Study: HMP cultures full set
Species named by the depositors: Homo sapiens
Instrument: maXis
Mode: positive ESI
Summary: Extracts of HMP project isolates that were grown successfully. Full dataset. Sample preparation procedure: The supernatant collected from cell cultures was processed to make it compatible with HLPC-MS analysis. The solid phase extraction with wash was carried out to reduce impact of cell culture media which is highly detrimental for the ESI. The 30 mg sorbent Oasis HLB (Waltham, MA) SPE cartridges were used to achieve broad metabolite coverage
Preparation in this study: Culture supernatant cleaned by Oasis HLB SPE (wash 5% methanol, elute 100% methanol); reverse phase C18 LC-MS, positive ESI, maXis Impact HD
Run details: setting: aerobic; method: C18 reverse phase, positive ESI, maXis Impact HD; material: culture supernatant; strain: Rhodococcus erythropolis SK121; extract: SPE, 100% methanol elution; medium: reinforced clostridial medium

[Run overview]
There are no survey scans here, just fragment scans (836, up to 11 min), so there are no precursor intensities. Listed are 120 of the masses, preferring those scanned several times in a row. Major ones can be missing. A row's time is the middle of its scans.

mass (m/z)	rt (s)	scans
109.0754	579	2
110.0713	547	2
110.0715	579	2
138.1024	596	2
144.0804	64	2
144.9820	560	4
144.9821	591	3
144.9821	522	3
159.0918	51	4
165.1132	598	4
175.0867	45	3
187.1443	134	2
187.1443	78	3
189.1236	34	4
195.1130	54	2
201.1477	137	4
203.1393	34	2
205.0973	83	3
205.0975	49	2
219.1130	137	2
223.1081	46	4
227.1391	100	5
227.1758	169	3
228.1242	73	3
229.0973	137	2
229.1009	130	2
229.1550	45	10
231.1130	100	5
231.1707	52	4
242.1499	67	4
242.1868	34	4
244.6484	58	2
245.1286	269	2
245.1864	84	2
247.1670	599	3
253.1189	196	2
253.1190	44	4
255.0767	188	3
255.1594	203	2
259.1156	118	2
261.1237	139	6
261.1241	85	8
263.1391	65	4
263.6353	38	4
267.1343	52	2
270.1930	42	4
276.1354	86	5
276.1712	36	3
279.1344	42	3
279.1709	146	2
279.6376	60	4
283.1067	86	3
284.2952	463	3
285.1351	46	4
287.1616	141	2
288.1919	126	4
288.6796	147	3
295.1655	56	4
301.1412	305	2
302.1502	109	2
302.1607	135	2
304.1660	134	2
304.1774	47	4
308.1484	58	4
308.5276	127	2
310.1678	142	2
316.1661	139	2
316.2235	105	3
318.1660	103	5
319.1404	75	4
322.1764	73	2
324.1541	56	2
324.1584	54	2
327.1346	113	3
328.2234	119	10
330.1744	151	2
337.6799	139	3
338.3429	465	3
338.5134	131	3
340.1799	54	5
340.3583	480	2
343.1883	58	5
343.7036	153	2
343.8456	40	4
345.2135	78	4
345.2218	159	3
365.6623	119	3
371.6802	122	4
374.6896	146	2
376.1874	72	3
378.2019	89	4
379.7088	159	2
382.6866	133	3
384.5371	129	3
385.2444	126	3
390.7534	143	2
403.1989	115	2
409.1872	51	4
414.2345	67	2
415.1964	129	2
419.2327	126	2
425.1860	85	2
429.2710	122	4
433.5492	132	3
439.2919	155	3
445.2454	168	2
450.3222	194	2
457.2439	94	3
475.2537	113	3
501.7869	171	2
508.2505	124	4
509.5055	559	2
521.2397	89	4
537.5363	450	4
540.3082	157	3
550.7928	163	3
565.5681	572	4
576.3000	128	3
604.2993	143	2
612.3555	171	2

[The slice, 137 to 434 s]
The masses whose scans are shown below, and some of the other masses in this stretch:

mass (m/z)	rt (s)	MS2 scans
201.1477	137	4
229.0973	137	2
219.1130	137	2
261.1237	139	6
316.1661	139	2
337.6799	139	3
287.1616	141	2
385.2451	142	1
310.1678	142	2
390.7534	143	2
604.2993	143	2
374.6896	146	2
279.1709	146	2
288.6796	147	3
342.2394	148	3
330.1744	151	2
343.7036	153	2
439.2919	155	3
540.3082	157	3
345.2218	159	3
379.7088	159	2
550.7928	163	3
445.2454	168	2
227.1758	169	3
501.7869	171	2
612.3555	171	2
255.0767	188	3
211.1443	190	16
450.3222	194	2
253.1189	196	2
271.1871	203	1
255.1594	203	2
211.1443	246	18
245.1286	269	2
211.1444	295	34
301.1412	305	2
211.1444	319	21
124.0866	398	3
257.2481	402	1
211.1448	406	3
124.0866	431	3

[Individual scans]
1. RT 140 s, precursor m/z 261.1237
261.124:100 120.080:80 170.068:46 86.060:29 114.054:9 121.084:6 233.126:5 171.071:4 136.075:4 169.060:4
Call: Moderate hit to cyclo(Phe-4-Hyp), O=C1NC(Cc2ccccc2)C(=O)N2CC(O)CC12; C14H16N2O3 as [M+H]+. The formula is firmer than the structure.

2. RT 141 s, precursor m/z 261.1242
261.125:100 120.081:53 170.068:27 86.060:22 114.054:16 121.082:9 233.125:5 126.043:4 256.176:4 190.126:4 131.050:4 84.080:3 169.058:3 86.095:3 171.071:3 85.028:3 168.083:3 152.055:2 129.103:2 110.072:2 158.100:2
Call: Peaks explained: 131.050 C9H7O+, 114.054 C5H8NO2+, 86.060 C4H8NO+, 84.080 C5H10N+. Composition C14H17N2O3+; not identified further. (p = 1.00) Class: Carboxylic acids and derivatives.

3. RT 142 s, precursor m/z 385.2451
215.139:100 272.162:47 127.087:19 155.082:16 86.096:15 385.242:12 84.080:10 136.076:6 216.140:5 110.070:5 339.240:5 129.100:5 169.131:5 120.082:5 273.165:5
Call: Fragment formulas: 215.139 C10H19N2O3+, 155.082 C7H11N2O2+, 136.076 C8H10NO+, 127.087 C6H11N2O+, 86.096 C5H12N+, 84.080 C5H10N+. Ion C18H33N4O5+, likely [M+H]+ of C18H32N4O5; structure open. (p = 0.96). Class: Polypeptides.
Possible structures for C18H32N4O5 [M+H]+ (probability): CCC(C)C(N)C(=O)NCC(=O)N1CCCC1C(=O)NC(C(=O)O)C(C)C (in silico): 11%; CC(C)CC(N)C(=O)NCC(=O)N1CCCC1C(=O)NC(C(=O)O)C(C)C (in silico): 11%; not listed: 78%

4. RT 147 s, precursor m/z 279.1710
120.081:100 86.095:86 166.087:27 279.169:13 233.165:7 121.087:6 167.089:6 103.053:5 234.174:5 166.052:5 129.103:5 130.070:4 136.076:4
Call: Marker ions: 86.095 leucine/isoleucine immonium. C15H22N2O3, [M+H]+: H-Leu-Phe-OH or an isomer (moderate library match). CC(C)CC(N)C(=O)NC(Cc1ccccc1)C(=O)O

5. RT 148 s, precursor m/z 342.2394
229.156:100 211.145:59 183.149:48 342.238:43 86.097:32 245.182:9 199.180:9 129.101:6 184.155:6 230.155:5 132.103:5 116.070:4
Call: Assigned ions: 229.156 C11H21N2O3+, 211.145 C11H19N2O2+, 183.149 C10H19N2O+. [M+H]+ of C17H31N3O4: diprotin A, CCC(C)C(N)C(=O)N1CCCC1C(=O)NC(C(=O)O)C(C)CC, or an isomer much like it. (p = 0.95). Class: Carboxylic acids and derivatives.
Possible structures for C17H31N3O4 [M+H]+ (probability): diprotin A, CCC(C)C(N)C(=O)N1CCCC1C(=O)NC(C(=O)O)C(C)CC: 19%; Leu-Pro-Ile, CCC(C)C(NC(=O)C1CCCN1C(=O)C(N)CC(C)C)C(=O)O: 7%; Ile-Pro-Leu, CCC(C)C(N)C(=O)N1CCCC1C(=O)NC(CC(C)C)C(=O)O: 6%; Leu-Pro-Leu, CC(C)CC(N)C(=O)N1CCCC1C(=O)NC(CC(C)C)C(=O)O: 5%; not listed: 63%

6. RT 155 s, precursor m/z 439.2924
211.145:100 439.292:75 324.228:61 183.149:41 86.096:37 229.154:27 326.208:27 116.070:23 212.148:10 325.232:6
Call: Fragments: 326.208 C16H28N3O4+, 324.228 C17H30N3O3+, 229.154 C11H21N2O3+, 211.145 C11H19N2O2+, 183.149 C10H19N2O+, 86.096 C5H12N+. Ion C22H39N4O5+, likely [M+H]+ of C22H38N4O5; structure open. (p = 0.98). Class: Polypeptides.
Possible structures for C22H38N4O5 [M+H]+ (probability): CC(C)CC(N)C(=O)N1CCCC1C(=O)NC(CC(C)C)C(=O)N1CCCC1C(=O)O (in silico): 7%; CCC(C)C(N)C(=O)N1CCCC1C(=O)NC(CC(C)C)C(=O)N1CCCC1C(=O)O (in silico): 4%; CCC(C)C(NC(=O)C1CCCN1C(=O)C(N)CC(C)C)C(=O)N1CCCC1C(=O)O (in silico): 3%; not listed: 86%

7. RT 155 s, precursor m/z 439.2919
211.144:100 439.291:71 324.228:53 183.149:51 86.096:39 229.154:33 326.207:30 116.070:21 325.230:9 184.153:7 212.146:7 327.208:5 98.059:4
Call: Fragment formulas: 324.228 C17H30N3O3+, 211.144 C11H19N2O2+, 183.149 C10H19N2O+, 86.096 C5H12N+. Ion C22H39N4O5+, likely [M+H]+ of C22H38N4O5; structure open. (p = 0.99). Class: Polypeptides.
Possible structures for C22H38N4O5 [M+H]+ (probability): CC(C)CC(N)C(=O)N1CCCC1C(=O)NC(CC(C)C)C(=O)N1CCCC1C(=O)O (in silico): 7%; CCC(C)C(N)C(=O)N1CCCC1C(=O)NC(CC(C)C)C(=O)N1CCCC1C(=O)O (in silico): 4%; CCC(C)C(NC(=O)C1CCCN1C(=O)C(N)CC(C)C)C(=O)N1CCCC1C(=O)O (in silico): 3%; not listed: 86%

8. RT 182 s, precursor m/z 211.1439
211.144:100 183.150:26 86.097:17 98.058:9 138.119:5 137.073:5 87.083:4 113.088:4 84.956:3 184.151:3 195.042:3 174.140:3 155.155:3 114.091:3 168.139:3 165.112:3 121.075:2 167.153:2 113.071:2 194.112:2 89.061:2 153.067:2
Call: Fragments: 183.150 C10H19N2O+, 86.097 C5H12N+. Composition C11H19N2O2+; not identified further. (p = 0.99). Class: Carboxylic acids and derivatives.
Possible structures for C11H18N2O2 [M+H]+ (probability): Cyclo(proline-leucine), CC(C)CC1NC(=O)C2CCCN2C1=O: 9%; CCCCC1NC(=O)C2CCCN2C1=O: 6%; not listed: 85%

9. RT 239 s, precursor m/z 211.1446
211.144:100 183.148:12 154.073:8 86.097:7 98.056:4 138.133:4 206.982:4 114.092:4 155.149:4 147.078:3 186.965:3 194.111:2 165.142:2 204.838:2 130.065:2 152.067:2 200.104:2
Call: Assigned product ions: 183.148 C10H19N2O+, 130.065 C9H8N+, 114.092 C6H12NO+, 86.097 C5H12N+. [M+H]+ of C11H18N2O2: Cyclo(proline-leucine), CC(C)CC1NC(=O)C2CCCN2C1=O, or an isomer much like it. (p = 0.95). Class: Carboxylic acids and derivatives.
Possible structures for C11H18N2O2 [M+H]+ (probability): Cyclo(proline-leucine), CC(C)CC1NC(=O)C2CCCN2C1=O: 43%; CCCCC1NC(=O)C2CCCN2C1=O: 6%; not listed: 51%

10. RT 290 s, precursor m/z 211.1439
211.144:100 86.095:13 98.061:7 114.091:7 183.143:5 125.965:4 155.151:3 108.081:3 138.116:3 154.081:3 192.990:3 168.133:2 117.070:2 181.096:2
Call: Assigned product ions: 98.061 C5H8NO+, 86.095 C5H12N+. Ion C11H19N2O2+, likely [M+H]+ of C11H18N2O2; structure open. (p = 0.90)

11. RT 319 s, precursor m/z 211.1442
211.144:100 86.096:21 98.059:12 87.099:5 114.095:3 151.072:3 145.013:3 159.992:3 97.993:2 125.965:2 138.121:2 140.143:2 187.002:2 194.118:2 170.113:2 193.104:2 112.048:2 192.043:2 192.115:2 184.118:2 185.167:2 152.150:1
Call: Fragment formulas: 140.143 C9H18N+, 98.059 C5H8NO+, 86.096 C5H12N+. Ion C11H19N2O2+, likely [M+H]+ of C11H18N2O2; structure open. (p = 0.91)

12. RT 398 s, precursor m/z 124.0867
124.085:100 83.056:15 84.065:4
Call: Best ion formula, uncertain: C6H10N3+. This scan alone may not settle the call.

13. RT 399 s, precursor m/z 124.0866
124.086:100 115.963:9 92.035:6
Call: Composition C6H10N3+; not identified further. This scan alone may not settle the call.

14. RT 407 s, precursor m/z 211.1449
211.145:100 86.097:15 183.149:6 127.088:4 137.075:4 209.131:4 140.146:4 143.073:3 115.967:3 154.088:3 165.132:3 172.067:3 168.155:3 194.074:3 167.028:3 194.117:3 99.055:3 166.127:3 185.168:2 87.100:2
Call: Assigned ions: 183.149 C10H19N2O+, 127.088 C6H11N2O+, 86.097 C5H12N+. Ion C11H19N2O2+, likely [M+H]+ of C11H18N2O2; structure open.

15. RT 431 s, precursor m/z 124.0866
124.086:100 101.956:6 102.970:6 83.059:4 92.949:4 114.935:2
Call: Best ion formula, uncertain: C6H10N3+.

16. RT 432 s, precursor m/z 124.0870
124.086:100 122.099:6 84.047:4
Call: Composition C6H10N3+; not identified further. This scan alone may not settle the call.

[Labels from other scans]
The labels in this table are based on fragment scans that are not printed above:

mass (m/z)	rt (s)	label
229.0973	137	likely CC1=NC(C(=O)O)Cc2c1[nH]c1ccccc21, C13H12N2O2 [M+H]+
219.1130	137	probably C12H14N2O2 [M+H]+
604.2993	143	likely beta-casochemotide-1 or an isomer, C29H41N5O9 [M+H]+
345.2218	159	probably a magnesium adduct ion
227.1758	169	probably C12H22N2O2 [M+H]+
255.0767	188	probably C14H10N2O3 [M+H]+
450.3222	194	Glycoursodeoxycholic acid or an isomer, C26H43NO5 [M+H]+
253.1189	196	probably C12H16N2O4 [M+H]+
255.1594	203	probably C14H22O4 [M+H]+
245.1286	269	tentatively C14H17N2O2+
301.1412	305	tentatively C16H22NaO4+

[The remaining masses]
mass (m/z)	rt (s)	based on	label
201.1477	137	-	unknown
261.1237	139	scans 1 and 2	tentatively cyclo(Phe-4-Hyp) or an isomer, C14H16N2O3 [M+H]+
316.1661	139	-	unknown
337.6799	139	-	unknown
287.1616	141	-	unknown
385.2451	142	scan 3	probably C18H32N4O5 [M+H]+
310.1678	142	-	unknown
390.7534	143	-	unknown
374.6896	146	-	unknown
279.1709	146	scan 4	tentatively H-Leu-Phe-OH or an isomer, C15H22N2O3 [M+H]+
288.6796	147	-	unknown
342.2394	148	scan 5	diprotin A or an isomer, C17H31N3O4 [M+H]+
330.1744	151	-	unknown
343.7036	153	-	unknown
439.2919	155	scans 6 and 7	probably C22H38N4O5 [M+H]+
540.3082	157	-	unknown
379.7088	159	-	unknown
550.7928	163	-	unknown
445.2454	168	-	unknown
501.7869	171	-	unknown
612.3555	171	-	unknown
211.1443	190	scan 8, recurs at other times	C11H19N2O2+ (perhaps background, or a peak's tail)
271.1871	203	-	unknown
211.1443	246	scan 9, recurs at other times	Cyclo(proline-leucine) or an isomer, C11H18N2O2 [M+H]+ (perhaps background, or a peak's tail)
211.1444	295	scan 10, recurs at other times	probably C11H18N2O2 [M+H]+ (perhaps background, or a peak's tail)
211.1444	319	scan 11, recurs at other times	probably C11H18N2O2 [M+H]+ (perhaps background, or a peak's tail)
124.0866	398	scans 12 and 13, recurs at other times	tentatively C6H10N3+ (perhaps background, or a peak's tail)
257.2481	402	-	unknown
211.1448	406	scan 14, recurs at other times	probably C11H18N2O2 [M+H]+ (perhaps background, or a peak's tail)
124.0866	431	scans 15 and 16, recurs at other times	tentatively C6H10N3+ (perhaps background, or a peak's tail)